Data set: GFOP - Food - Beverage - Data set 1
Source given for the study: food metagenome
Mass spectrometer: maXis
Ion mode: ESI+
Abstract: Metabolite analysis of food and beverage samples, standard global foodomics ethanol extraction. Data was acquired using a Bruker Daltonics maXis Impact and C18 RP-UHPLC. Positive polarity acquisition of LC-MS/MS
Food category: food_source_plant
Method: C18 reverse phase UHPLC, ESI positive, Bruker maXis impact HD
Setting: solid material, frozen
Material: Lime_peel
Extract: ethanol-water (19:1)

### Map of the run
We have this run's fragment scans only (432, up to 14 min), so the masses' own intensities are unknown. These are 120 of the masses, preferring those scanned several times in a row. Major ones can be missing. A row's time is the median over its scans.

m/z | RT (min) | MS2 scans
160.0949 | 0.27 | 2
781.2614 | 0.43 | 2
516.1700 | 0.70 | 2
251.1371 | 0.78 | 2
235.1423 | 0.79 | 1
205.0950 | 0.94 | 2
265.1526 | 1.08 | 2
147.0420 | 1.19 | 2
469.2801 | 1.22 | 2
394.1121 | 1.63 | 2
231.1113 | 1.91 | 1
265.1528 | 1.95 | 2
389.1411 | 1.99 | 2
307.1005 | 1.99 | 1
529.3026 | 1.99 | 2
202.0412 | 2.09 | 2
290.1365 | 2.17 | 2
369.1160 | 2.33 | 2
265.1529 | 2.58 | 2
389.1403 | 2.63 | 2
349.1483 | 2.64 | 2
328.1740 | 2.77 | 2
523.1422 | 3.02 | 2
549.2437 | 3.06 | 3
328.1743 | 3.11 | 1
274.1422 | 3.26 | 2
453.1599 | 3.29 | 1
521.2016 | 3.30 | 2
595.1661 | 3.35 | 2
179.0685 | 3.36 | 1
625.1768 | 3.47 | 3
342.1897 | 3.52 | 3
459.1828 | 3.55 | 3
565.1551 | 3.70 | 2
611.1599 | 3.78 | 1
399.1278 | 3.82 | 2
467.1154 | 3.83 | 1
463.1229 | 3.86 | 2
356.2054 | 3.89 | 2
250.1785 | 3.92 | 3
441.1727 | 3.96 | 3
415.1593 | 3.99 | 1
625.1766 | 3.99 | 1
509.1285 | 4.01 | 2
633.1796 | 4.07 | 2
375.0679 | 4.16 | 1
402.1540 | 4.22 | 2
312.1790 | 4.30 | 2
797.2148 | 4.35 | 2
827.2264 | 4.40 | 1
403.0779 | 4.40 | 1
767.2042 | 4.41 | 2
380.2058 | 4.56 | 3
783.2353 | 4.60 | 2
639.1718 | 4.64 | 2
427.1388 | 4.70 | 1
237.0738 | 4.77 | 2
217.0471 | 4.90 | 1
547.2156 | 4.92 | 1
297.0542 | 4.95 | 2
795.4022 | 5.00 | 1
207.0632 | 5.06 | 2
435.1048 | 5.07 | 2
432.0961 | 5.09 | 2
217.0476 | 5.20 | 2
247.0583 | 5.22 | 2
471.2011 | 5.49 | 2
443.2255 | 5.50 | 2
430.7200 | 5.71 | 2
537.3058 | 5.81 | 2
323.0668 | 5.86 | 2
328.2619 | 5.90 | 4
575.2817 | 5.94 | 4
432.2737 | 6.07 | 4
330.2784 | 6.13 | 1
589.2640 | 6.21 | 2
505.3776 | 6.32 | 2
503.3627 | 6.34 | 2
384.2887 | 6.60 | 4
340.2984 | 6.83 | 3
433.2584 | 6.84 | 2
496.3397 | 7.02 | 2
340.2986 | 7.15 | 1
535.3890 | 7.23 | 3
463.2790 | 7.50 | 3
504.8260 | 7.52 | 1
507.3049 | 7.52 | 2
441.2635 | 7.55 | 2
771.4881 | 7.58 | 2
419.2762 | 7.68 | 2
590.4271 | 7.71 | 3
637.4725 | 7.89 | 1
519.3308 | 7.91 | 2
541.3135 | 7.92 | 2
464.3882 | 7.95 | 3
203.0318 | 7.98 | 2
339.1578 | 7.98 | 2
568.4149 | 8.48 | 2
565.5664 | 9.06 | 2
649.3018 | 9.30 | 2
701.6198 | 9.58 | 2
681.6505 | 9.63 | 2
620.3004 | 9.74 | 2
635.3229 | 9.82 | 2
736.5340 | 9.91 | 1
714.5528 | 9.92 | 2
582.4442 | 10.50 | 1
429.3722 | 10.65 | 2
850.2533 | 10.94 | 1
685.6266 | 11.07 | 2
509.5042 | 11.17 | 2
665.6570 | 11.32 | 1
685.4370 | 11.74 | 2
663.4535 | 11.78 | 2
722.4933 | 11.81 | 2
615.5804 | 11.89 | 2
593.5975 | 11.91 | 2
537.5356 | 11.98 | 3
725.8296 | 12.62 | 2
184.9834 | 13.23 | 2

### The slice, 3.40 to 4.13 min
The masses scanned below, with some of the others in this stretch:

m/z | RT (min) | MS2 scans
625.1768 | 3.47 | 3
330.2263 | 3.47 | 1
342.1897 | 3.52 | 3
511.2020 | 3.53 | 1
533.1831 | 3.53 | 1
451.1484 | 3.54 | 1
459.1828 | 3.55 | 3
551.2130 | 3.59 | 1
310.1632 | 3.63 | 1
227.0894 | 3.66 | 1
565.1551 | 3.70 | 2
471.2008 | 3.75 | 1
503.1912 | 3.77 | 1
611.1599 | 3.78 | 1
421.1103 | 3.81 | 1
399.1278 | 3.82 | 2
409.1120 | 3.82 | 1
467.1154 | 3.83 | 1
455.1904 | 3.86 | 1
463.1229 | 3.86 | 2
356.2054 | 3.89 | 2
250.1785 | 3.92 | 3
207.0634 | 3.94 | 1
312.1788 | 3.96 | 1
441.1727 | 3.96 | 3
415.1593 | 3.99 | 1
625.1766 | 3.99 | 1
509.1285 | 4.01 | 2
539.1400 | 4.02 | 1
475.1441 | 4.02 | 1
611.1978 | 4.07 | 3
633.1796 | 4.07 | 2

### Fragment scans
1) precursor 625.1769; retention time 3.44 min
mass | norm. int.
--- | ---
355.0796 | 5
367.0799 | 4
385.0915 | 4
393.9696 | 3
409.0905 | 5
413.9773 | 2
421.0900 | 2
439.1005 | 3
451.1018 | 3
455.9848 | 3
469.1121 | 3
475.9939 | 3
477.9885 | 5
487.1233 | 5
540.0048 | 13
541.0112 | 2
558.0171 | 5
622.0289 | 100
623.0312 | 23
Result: The ion is C28H33O16+. Much of the strong signal is not assigned to this ion.

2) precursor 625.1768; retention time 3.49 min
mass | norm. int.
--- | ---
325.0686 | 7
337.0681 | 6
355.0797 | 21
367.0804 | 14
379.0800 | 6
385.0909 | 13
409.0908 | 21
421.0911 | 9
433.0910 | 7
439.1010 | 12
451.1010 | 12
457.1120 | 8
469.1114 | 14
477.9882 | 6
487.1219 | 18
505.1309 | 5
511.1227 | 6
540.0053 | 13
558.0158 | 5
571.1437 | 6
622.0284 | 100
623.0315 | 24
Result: The ion is C28H33O16+. Much of the strong signal is not assigned to this ion.

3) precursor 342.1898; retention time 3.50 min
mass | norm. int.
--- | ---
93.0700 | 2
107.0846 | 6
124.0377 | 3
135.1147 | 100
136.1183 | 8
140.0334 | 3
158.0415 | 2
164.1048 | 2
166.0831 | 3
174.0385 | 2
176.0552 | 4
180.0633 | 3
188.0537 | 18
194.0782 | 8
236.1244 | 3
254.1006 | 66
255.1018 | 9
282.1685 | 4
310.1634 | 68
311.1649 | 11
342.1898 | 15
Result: Ion formula probably C17H28NO6+.
Assigned peaks: m/z 107.0846 C8H11+ | m/z 135.1147 C10H15+ | m/z 176.0552 C6H10NO5+ | m/z 188.0537 C7H10NO5+ | m/z 194.0782 C10H12NO3+ | m/z 254.1006 C12H16NO5+ (loss of C5H12O) | m/z 310.1634 C16H24NO5+ (loss of CH4O) | m/z 342.1898 precursor

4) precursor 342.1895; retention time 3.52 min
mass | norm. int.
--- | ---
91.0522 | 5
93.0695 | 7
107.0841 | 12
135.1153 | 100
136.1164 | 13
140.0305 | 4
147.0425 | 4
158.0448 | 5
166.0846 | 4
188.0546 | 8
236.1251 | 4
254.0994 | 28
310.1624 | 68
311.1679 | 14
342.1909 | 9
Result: Ion formula probably C17H28NO6+.
Assigned peaks: m/z 91.0522 C7H7+ | m/z 93.0695 C7H9+ | m/z 107.0841 C8H11+ | m/z 135.1153 C10H15+ | m/z 158.0448 C6H8NO4+ | m/z 188.0546 C7H10NO5+ | m/z 254.0994 C12H16NO5+ (loss of C5H12O) | m/z 310.1624 C16H24NO5+ (loss of CH4O) | m/z 342.1909 precursor

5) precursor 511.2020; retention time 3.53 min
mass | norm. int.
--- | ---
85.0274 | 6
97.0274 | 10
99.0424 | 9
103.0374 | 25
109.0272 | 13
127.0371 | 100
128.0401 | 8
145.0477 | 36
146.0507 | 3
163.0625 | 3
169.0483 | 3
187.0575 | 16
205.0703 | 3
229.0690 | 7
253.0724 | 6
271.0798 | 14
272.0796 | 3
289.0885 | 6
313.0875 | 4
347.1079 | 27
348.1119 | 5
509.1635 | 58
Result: Likely formula C21H34O14 ([M+H]+, ion C21H35O14+). Class: Saccharolipids.
Assigned peaks: m/z 85.0274 C4H5O2+ | m/z 97.0274 C5H5O2+ | m/z 99.0424 C5H7O2+ | m/z 103.0374 C4H7O3+ | m/z 109.0272 C6H5O2+ | m/z 127.0371 C6H7O3+ | m/z 145.0477 C6H9O4+ | m/z 187.0575 C8H11O5+ | m/z 229.0690 C10H13O6+ | m/z 271.0798 C12H15O7+ | m/z 289.0885 C12H17O8+ | m/z 347.1079 C18H19O7+

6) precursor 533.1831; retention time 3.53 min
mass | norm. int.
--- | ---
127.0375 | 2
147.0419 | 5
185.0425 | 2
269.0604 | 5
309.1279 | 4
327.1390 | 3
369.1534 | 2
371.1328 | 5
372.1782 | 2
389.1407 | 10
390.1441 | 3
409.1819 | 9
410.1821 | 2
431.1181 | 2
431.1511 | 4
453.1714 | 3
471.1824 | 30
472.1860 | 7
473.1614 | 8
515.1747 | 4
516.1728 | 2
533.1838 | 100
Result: Comes out with scan 5, and the two masses fit one molecule, C21H34O14, as [M+H]+ there and [M+Na]+ here. So this ion is probably C21H34NaO14+.
Assigned peaks: m/z 127.0375 C6H7O3+ | m/z 147.0419 C9H7O2+ | m/z 185.0425 C8H9O5+ | m/z 369.1534 C18H25O8+ | m/z 371.1328 C17H23O9+ | m/z 409.1819 C19H30NaO8+ | m/z 431.1181 C18H23O12+ | m/z 453.1714 C20H30NaO10+ (loss of CH4O4) | m/z 471.1824 C20H32NaO11+ (loss of CH2O3) | m/z 533.1838 precursor

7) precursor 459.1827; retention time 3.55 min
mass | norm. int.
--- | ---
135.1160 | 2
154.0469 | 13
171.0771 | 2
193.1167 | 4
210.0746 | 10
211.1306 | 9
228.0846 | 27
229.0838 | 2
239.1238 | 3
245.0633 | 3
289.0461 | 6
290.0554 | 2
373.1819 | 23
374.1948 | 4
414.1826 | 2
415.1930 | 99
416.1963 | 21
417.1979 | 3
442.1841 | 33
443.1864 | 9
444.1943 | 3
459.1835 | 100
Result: Likely formula C19H32O11 ([M+Na]+, ion C19H32NaO11+).
Assigned peaks: m/z 193.1167 C10H18NaO2+ | m/z 211.1306 C12H19O3+ | m/z 289.0461 C9H14NaO9+ | m/z 415.1930 C18H32NaO9+ (loss of CO2) | m/z 459.1835 precursor

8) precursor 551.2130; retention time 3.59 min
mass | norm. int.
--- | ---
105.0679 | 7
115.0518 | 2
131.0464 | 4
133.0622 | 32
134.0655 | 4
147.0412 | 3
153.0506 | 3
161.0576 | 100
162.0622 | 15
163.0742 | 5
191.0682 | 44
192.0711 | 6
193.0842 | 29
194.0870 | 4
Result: The ion is C27H35O12+.
Assigned peaks: m/z 105.0679 C8H9+ | m/z 131.0464 C9H7O+ | m/z 133.0622 C9H9O+ | m/z 161.0576 C10H9O2+ | m/z 163.0742 C10H11O2+ | m/z 191.0682 C11H11O3+ | m/z 193.0842 C11H13O3+

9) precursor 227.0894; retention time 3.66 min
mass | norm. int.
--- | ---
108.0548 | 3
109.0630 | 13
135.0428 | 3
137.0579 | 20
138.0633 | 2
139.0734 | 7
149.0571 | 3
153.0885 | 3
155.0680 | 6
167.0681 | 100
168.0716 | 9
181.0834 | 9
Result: Likely formula C11H14O5 ([M+H]+, ion C11H15O5+).
Assigned peaks: m/z 109.0630 C7H9O+ | m/z 137.0579 C8H9O2+ (loss of C3H6O3) | m/z 139.0734 C8H11O2+ (loss of C3H4O3) | m/z 155.0680 C8H11O3+ (loss of C3H4O2) | m/z 167.0681 C9H11O3+ (loss of C2H4O2) | m/z 181.0834 C10H13O3+ (loss of CH2O2)

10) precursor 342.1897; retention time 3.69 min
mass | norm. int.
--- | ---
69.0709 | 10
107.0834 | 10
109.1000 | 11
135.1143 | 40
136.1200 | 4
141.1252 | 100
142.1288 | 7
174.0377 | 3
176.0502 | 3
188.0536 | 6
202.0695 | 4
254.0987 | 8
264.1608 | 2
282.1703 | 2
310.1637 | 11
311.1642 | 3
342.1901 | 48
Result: Ion formula probably C17H28NO6+. This scan alone may not settle the call.
Assigned peaks: m/z 69.0709 C5H9+ | m/z 107.0834 C8H11+ | m/z 109.1000 C8H13+ | m/z 135.1143 C10H15+ | m/z 141.1252 C9H17O+ | m/z 188.0536 C7H10NO5+ | m/z 202.0695 C8H12NO5+ | m/z 254.0987 C12H16NO5+ (loss of C5H12O) | m/z 310.1637 C16H24NO5+ (loss of CH4O) | m/z 342.1901 precursor

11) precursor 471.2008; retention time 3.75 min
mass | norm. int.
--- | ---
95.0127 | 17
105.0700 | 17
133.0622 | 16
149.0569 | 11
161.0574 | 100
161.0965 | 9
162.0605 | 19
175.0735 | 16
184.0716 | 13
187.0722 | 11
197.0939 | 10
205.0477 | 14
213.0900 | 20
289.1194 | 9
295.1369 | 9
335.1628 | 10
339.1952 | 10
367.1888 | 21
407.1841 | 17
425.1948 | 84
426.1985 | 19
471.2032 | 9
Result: [M+H]+ of C26H30O8: Limonin, CC1(C)OC2CC(=O)OCC23C1CC(=O)C1(C)C3CCC2(C)C(c3ccoc3)OC(=O)C3OC321, or an isomer much like it.
Ranked candidates for C26H30O8 [M+H]+: Limonin, CC1(C)OC2CC(=O)OCC23C1CC(=O)C1(C)C3CCC2(C)C(c3ccoc3)OC(=O)C3OC321 (0.48) | not listed (0.52)
Assigned peaks: m/z 95.0127 C5H3O2+ | m/z 105.0700 C8H9+ | m/z 133.0622 C9H9O+ | m/z 149.0569 C9H9O2+ | m/z 161.0574 C10H9O2+ | m/z 175.0735 C11H11O2+ | m/z 187.0722 C12H11O2+ | m/z 197.0939 C14H13O+ | m/z 205.0477 C11H9O4+ | m/z 213.0900 C14H13O2+ | m/z 289.1194 C20H17O2+ | m/z 295.1369 C12H23O8+ | m/z 339.1952 C22H27O3+ | m/z 367.1888 C23H27O4+ | m/z 407.1841 C25H27O5+ (loss of CH2O2 + H2O) | m/z 425.1948 C25H29O6+ (loss of CH2O2)

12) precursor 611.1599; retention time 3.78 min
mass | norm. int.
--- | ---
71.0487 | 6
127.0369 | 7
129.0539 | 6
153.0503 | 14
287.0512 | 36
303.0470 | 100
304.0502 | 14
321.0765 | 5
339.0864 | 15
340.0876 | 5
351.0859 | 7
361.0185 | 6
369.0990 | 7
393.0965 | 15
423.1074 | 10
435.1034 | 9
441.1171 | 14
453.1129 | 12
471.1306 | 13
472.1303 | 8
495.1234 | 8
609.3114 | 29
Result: The ion is C27H31O16+.
Assigned peaks: m/z 71.0487 C4H7O+ | m/z 127.0369 C6H7O3+ | m/z 129.0539 C6H9O3+ | m/z 287.0512 C15H11O6+ | m/z 303.0470 C15H11O7+ | m/z 321.0765 C12H17O10+ | m/z 339.0864 C12H19O11+ | m/z 369.0990 C13H21O12+ | m/z 393.0965 C15H21O12+ | m/z 423.1074 C16H23O13+ | m/z 453.1129 C24H21O9+

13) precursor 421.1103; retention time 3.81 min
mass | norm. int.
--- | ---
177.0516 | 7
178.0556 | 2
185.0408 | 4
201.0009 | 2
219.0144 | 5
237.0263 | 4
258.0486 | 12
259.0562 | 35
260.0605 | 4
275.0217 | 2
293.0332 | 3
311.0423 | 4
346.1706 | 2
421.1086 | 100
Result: Likely formula C18H22O10 ([M+Na]+, ion C18H22NaO10+).
Ranked candidates for C18H22O10 [M+Na]+: Cnidioside B, COc1c(OC2OC(CO)C(O)C(O)C2O)c(CCC(=O)O)cc2ccoc12 (0.20) | Picraquassioside A, COc1c(CCC(=O)O)c(OC2OC(CO)C(O)C(O)C2O)cc2occc12 (0.05) | not listed (0.75)
Assigned peaks: m/z 201.0009 C7H5O7+ | m/z 421.1086 precursor

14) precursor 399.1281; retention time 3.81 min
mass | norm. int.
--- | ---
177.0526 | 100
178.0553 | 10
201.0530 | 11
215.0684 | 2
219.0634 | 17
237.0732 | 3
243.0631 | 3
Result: Appears at about the same time as scan 13, and together they fit one molecule, C18H22O10, as [M+Na]+ there and [M+H]+ here. That would make the ion C18H23O10+.
Ranked candidates for C18H22O10 [M+H]+: Picraquassioside A, COc1c(CCC(=O)O)c(OC2OC(CO)C(O)C(O)C2O)cc2occc12 (0.07) | COc1cc2occc2c(OC2OC(CO)C(O)C(O)C2O)c1CCC(=O)O (0.04) | not listed (0.89)
Assigned peaks: m/z 177.0526 C10H9O3+ | m/z 201.0530 C12H9O3+ | m/z 219.0634 C12H11O4+

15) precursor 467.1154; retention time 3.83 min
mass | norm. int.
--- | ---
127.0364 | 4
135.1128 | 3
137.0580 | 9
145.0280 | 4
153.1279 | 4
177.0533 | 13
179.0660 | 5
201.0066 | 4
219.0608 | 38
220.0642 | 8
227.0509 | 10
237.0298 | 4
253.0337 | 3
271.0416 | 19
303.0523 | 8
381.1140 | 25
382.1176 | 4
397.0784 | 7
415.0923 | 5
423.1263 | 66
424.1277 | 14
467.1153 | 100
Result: Likely formula C19H24O12 ([M+Na]+, ion C19H24NaO12+). Class: Organooxygen compounds.
Assigned peaks: m/z 137.0580 C8H9O2+ | m/z 145.0280 C9H5O2+ | m/z 177.0533 C10H9O3+ | m/z 253.0337 C11H9O7+ | m/z 303.0523 C8H15O12+ | m/z 467.1153 precursor

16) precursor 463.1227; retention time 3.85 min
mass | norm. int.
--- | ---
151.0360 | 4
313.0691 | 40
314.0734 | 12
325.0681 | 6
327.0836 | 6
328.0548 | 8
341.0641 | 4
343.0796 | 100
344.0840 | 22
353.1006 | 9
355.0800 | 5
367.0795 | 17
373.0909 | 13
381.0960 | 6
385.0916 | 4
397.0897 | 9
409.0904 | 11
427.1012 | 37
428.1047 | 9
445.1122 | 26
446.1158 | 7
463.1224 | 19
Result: The ion is C22H23O11+. Class: Flavonoids.
Assigned peaks: m/z 325.0681 C18H13O6+ | m/z 327.0836 C18H15O6+ | m/z 341.0641 C18H13O7+ | m/z 343.0796 C18H15O7+ | m/z 355.0800 C19H15O7+ | m/z 367.0795 C20H15O7+ | m/z 373.0909 C19H17O8+ (loss of C3H6O3) | m/z 381.0960 C21H17O7+ | m/z 397.0897 C21H17O8+ | m/z 409.0904 C22H17O8+ (loss of 3 H2O) | m/z 427.1012 C22H19O9+ (loss of 2 H2O) | m/z 445.1122 C22H21O10+ (loss of H2O) | m/z 463.1224 precursor

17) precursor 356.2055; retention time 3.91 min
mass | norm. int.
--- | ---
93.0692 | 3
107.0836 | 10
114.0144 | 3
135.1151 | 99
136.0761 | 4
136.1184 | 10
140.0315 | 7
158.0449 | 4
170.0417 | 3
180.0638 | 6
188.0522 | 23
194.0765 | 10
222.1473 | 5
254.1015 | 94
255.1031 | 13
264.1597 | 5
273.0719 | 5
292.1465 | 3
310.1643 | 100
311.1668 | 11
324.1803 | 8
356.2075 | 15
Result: Likely formula C18H29NO6 ([M+H]+, ion C18H30NO6+).
Assigned peaks: m/z 107.0836 C8H11+ | m/z 135.1151 C10H15+ | m/z 140.0315 C6H6NO3+ | m/z 180.0638 C9H10NO3+ | m/z 188.0522 C7H10NO5+ | m/z 222.1473 C13H20NO2+ | m/z 254.1015 C12H16NO5+ | m/z 310.1643 C16H24NO5+ (loss of C2H6O) | m/z 324.1803 C17H26NO5+ (loss of CH4O)

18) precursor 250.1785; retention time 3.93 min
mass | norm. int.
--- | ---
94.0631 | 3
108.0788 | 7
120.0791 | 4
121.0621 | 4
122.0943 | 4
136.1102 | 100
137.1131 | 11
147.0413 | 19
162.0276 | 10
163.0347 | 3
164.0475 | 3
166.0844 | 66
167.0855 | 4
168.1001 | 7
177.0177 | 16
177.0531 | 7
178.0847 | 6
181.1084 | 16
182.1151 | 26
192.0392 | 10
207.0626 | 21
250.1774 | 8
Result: Likely formula C15H23NO2 ([M+H]+, ion C15H24NO2+). Class: Carboxylic acids and derivatives.
Assigned peaks: m/z 108.0788 C7H10N+ | m/z 121.0621 C8H9O+ | m/z 122.0943 C8H12N+ | m/z 136.1102 C9H14N+ | m/z 166.0844 C9H12NO2+ (loss of C6H12) | m/z 168.1001 C9H14NO2+ (loss of C6H10) | m/z 178.0847 C10H12NO2+ (loss of C5H12) | m/z 182.1151 C10H16NO2+ (loss of C5H8) | m/z 250.1774 precursor

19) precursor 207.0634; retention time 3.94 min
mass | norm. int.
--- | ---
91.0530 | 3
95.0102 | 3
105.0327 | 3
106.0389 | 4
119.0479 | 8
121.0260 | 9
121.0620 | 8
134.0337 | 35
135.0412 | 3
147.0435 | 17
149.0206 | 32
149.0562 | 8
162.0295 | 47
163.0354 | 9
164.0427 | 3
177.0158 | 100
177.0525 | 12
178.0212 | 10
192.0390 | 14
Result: The ion is C11H11O4+.
Assigned peaks: m/z 119.0479 C8H7O+ (loss of C3H4O3) | m/z 121.0260 C7H5O2+ (loss of C4H6O2) | m/z 121.0620 C8H9O+ (loss of C3H2O3) | m/z 147.0435 C9H7O2+ (loss of C2H4O2) | m/z 149.0206 C8H5O3+ (loss of C3H6O) | m/z 149.0562 C9H9O2+ (loss of C2H2O2) | m/z 177.0158 C9H5O4+ (loss of C2H6) | m/z 177.0525 C10H9O3+ (loss of CH2O)

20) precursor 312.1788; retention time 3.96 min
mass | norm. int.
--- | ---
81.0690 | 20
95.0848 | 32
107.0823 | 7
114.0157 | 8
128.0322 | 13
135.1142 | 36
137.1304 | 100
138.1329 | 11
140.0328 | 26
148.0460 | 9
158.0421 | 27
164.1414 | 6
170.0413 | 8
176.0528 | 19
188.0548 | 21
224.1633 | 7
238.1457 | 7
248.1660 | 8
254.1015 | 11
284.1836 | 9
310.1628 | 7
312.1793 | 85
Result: Likely formula C16H25NO5 ([M+H]+, ion C16H26NO5+).
Assigned peaks: m/z 81.0690 C6H9+ | m/z 95.0848 C7H11+ | m/z 114.0157 C4H4NO3+ | m/z 128.0322 C5H6NO3+ | m/z 135.1142 C10H15+ | m/z 137.1304 C10H17+ | m/z 140.0328 C6H6NO3+ | m/z 158.0421 C6H8NO4+ | m/z 164.1414 C11H18N+ | m/z 170.0413 C7H8NO4+ | m/z 176.0528 C6H10NO5+ | m/z 188.0548 C7H10NO5+ | m/z 224.1633 C13H22NO2+ (loss of C3H4O3) | m/z 254.1015 C12H16NO5+ (loss of C4H10) | m/z 284.1836 C15H26NO4+ (loss of CO) | m/z 312.1793 precursor

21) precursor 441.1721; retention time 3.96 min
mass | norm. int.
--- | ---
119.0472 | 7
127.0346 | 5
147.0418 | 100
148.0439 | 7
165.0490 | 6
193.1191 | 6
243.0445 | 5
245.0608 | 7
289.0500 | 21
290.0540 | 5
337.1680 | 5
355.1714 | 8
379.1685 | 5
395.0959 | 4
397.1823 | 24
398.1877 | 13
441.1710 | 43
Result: Likely formula C19H30O10 ([M+Na]+, ion C19H30NaO10+). This scan alone may not settle the call.
Ranked candidates for C19H30O10 [M+Na]+: CC(C)C1=CC(OC2OC(COC(=O)CC(=O)O)C(O)C(O)C2O)C(C)(O)CC1 (0.15) | C=CC(C)(O)CCC=C(C)COC1OC(COC(=O)CC(=O)O)C(O)C(O)C1O (in silico) (0.04) | not listed (0.81)
Assigned peaks: m/z 127.0346 C4H8NaO3+ | m/z 147.0418 C9H7O2+ | m/z 165.0490 C7H10NaO3+ | m/z 379.1685 C18H28NaO7+ (loss of CH2O3) | m/z 397.1823 C18H30NaO8+ (loss of CO2) | m/z 441.1710 precursor

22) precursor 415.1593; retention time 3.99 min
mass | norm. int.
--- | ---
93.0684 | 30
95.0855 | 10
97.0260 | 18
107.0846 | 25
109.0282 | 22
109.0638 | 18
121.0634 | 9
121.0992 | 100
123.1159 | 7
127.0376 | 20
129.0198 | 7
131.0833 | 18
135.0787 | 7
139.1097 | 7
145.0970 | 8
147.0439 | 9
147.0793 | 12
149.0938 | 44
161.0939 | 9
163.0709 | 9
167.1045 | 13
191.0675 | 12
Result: The ion is C19H27O10+.
Assigned peaks: m/z 93.0684 C7H9+ | m/z 95.0855 C7H11+ | m/z 97.0260 C5H5O2+ | m/z 107.0846 C8H11+ | m/z 109.0282 C6H5O2+ | m/z 109.0638 C7H9O+ | m/z 121.0634 C8H9O+ | m/z 121.0992 C9H13+ | m/z 123.1159 C9H15+ | m/z 127.0376 C6H7O3+ | m/z 131.0833 C10H11+ | m/z 135.0787 C9H11O+ | m/z 139.1097 C9H15O+ | m/z 147.0439 C9H7O2+ | m/z 147.0793 C10H11O+ | m/z 149.0938 C10H13O+ | m/z 161.0939 C11H13O+ | m/z 167.1045 C10H15O2+ | m/z 191.0675 C11H11O3+

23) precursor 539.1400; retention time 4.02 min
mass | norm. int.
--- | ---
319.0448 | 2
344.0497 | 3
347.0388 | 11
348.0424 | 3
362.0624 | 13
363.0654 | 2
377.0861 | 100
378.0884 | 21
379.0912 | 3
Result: Likely formula C24H26O14 ([M+H]+, ion C24H27O14+).

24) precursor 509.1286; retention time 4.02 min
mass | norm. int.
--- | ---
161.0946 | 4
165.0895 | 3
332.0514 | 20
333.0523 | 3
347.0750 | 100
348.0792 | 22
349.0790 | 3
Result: The ion is C23H25O13+.

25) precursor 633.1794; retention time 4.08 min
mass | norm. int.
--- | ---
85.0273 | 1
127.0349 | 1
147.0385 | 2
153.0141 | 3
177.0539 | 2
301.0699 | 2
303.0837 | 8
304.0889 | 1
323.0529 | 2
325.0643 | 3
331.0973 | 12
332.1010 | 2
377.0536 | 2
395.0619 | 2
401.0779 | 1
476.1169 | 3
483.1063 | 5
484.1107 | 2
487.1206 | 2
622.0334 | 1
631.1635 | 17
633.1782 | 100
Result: The ion is C28H34NaO15+.
Assigned peaks: m/z 85.0273 C4H5O2+ | m/z 127.0349 C4H8NaO3+ | m/z 147.0385 C7H8NaO2+ | m/z 153.0141 C5H6NaO4+ | m/z 177.0539 C10H9O3+ | m/z 633.1782 precursor

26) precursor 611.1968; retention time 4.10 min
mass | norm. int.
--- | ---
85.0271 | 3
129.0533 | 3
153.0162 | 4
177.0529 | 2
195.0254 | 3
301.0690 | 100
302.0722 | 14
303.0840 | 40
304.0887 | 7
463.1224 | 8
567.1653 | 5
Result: Likely Hesperidin, COc1ccc(C2CC(=O)c3c(O)cc(OC4OC(COC5OC(C)C(O)C(O)C5O)C(O)C(O)C4O)cc3O2)cc1O or a close isomer (C28H34O15, [M+H]+).
Ranked candidates for C28H34O15 [M+H]+: Hesperidin, COc1ccc(C2CC(=O)c3c(O)cc(OC4OC(COC5OC(C)C(O)C(O)C5O)C(O)C(O)C4O)cc3O2)cc1O (0.43) | Neohesperidin, COc1ccc(C2CC(=O)c3c(O)cc(OC4OC(CO)C(O)C(O)C4OC4OC(C)C(O)C(O)C4O)cc3O2)cc1O (0.11) | not listed (0.46)
Assigned peaks: m/z 153.0162 C7H5O4+ | m/z 301.0690 C16H13O6+ | m/z 303.0840 C16H15O6+ | m/z 463.1224 C22H23O11+ | m/z 567.1653 C26H31O14+ (loss of C2H4O)

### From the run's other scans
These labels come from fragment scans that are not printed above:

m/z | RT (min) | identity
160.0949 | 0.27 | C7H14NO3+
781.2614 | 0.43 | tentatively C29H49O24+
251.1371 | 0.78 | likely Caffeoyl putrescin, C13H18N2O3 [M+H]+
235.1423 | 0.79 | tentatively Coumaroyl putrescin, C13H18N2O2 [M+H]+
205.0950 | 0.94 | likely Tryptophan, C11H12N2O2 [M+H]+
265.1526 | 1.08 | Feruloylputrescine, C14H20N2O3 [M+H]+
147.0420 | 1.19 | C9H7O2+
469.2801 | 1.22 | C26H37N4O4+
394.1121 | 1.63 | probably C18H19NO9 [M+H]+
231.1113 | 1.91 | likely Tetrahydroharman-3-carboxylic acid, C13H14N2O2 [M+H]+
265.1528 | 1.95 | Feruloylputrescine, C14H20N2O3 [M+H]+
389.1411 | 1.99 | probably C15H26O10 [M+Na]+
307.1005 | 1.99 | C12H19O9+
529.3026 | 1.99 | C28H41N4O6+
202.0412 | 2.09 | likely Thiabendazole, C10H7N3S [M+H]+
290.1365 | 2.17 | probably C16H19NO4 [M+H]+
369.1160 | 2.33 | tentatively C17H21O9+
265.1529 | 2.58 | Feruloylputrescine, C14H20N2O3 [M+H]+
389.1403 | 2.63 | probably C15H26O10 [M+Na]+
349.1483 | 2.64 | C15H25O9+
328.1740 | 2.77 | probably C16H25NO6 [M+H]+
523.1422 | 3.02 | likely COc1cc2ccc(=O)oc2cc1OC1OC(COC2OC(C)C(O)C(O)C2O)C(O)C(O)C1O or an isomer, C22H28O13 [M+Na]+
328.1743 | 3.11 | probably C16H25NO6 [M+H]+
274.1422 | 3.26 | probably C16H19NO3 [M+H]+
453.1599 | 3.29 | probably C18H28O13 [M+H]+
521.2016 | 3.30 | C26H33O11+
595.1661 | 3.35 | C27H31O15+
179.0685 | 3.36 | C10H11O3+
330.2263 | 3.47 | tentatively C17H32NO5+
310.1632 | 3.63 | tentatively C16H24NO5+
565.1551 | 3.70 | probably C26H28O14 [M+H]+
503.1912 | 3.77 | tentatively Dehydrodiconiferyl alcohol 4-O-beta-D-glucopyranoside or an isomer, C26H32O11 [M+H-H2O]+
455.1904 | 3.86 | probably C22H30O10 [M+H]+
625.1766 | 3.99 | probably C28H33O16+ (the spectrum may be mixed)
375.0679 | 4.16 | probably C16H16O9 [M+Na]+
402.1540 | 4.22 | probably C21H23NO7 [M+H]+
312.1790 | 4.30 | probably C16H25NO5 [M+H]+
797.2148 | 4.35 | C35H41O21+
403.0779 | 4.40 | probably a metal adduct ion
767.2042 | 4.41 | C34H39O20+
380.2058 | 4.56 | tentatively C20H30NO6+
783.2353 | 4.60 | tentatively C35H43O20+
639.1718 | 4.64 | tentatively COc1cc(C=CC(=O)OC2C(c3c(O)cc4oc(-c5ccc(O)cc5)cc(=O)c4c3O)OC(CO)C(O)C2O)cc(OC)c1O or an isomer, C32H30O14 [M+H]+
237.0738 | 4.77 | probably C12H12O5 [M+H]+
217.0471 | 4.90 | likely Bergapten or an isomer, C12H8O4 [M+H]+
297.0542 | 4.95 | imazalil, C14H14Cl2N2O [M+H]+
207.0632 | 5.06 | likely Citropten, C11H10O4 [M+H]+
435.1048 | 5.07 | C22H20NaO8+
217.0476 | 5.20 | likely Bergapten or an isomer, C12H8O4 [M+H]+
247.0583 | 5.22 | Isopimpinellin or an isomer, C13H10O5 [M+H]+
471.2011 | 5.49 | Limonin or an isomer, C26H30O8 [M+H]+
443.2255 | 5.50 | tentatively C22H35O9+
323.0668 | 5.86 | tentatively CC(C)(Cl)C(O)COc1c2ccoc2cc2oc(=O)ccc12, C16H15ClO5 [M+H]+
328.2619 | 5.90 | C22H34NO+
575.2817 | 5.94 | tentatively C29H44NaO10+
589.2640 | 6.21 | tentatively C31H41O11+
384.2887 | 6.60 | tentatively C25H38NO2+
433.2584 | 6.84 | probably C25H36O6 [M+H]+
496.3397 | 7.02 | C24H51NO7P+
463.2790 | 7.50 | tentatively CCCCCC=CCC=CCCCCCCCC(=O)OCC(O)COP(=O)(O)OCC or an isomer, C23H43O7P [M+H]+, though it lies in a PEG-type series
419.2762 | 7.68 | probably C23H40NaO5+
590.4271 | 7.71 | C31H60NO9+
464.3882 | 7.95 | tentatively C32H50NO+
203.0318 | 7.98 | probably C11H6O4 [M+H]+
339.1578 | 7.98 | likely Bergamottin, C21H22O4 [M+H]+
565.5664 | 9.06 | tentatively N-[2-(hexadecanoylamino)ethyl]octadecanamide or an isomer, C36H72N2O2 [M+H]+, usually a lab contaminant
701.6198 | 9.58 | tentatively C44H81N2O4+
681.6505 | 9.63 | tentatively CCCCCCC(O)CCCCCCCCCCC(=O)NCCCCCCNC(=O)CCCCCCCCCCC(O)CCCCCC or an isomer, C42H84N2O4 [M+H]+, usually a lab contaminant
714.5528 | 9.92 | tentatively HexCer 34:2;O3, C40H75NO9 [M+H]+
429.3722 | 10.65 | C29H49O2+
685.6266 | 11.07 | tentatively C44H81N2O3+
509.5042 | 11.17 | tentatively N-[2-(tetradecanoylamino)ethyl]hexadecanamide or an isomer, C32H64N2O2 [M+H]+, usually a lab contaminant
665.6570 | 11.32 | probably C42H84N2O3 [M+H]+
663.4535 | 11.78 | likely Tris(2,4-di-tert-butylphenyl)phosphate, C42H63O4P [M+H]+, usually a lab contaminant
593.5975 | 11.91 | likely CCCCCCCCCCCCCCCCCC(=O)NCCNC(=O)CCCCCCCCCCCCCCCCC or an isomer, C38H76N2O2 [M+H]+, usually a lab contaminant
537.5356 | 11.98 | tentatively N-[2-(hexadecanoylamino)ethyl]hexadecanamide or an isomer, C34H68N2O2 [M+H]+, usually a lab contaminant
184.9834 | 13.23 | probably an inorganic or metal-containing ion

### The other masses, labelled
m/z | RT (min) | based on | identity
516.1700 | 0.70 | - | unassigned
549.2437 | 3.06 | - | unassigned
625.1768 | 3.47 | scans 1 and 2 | probably C28H33O16+ (the spectrum may be mixed)
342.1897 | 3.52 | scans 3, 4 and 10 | tentatively C17H28NO6+
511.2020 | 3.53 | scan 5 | probably C21H34O14 [M+H]+
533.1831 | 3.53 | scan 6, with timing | probably [M+Na]+ of the molecule that gives 511.2020 (C21H34O14)
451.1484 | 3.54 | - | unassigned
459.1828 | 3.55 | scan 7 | probably C19H32O11 [M+Na]+
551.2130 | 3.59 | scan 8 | C27H35O12+
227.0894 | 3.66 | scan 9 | probably C11H14O5 [M+H]+
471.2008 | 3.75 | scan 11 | Limonin or an isomer, C26H30O8 [M+H]+
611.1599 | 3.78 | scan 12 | C27H31O16+
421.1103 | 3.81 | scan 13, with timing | probably [M+Na]+ of the molecule that gives 399.1278 (C18H22O10)
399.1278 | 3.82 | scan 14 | probably C18H22O10 [M+H]+
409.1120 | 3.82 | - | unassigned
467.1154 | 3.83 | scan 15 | probably C19H24O12 [M+Na]+
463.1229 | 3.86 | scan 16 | C22H23O11+
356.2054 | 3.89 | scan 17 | probably C18H29NO6 [M+H]+
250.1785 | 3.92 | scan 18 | probably C15H23NO2 [M+H]+
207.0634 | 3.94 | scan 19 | C11H11O4+
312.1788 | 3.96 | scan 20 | probably C16H25NO5 [M+H]+
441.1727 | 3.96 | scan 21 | probably C19H30O10 [M+Na]+
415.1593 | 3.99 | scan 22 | C19H27O10+
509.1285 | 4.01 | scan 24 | probably C23H25O13+
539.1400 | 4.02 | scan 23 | probably C24H26O14 [M+H]+
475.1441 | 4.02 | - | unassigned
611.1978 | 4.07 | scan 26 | likely Hesperidin or an isomer, C28H34O15 [M+H]+
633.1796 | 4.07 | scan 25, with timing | probably [M+Na]+ of the molecule that gives 611.1978 (likely Hesperidin or an isomer)
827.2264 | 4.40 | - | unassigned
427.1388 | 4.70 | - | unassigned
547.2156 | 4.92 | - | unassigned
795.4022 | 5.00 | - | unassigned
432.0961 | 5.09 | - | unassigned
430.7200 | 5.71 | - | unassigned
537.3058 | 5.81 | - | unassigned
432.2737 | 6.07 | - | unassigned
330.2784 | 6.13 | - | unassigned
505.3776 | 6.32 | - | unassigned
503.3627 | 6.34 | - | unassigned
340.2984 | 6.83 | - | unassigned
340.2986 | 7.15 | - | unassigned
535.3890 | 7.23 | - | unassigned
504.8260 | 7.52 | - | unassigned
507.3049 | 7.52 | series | probably an ethoxylated polymer, in a series with steps of C2H4O
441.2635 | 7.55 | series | probably an ethoxylated polymer, in a series with steps of C2H4O
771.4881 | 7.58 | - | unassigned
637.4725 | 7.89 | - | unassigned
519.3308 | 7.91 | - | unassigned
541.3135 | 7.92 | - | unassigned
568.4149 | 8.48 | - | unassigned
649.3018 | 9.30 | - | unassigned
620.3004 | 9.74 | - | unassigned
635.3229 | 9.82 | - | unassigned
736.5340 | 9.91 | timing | probably [M+Na]+ of the molecule that gives 714.5528 (tentatively HexCer 34:2;O3)
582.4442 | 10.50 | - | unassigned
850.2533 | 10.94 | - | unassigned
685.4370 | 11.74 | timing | probably [M+Na]+ of the molecule that gives 663.4535 (likely Tris(2,4-di-tert-butylphenyl)phosphate), usually a lab contaminant
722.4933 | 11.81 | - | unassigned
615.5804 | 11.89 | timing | probably [M+Na]+ of the molecule that gives 593.5975 (C38H76N2O2), usually a lab contaminant
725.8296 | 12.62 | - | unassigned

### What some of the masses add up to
- At 3.53 min, 2 masses probably come from one molecule, C21H34O14: 511.2020 [M+H]+ and 533.1831 [M+Na]+.
- At 3.82 min, 2 masses probably come from one molecule, C18H22O10: 399.1278 [M+H]+ and 421.1103 [M+Na]+.
- At 4.07 min, 2 masses probably come from one molecule, likely Hesperidin or an isomer (C28H34O15): 611.1978 [M+H]+ and 633.1796 [M+Na]+.
- At 9.92 min, 2 masses probably come from one molecule, tentatively HexCer 34:2;O3 (C40H75NO9): 714.5528 [M+H]+ and 736.5340 [M+Na]+.
- At 11.78 min, 2 masses probably come from one molecule, likely Tris(2,4-di-tert-butylphenyl)phosphate (C42H63O4P), usually a lab contaminant: 663.4535 [M+H]+ and 685.4370 [M+Na]+.
- At 11.91 min, 2 masses probably come from one molecule, likely CCCCCCCCCCCCCCCCCC(=O)NCCNC(=O)CCCCCCCCCCCCCCCCC or an isomer (C38H76N2O2), usually a lab contaminant: 593.5975 [M+H]+ and 615.5804 [M+Na]+.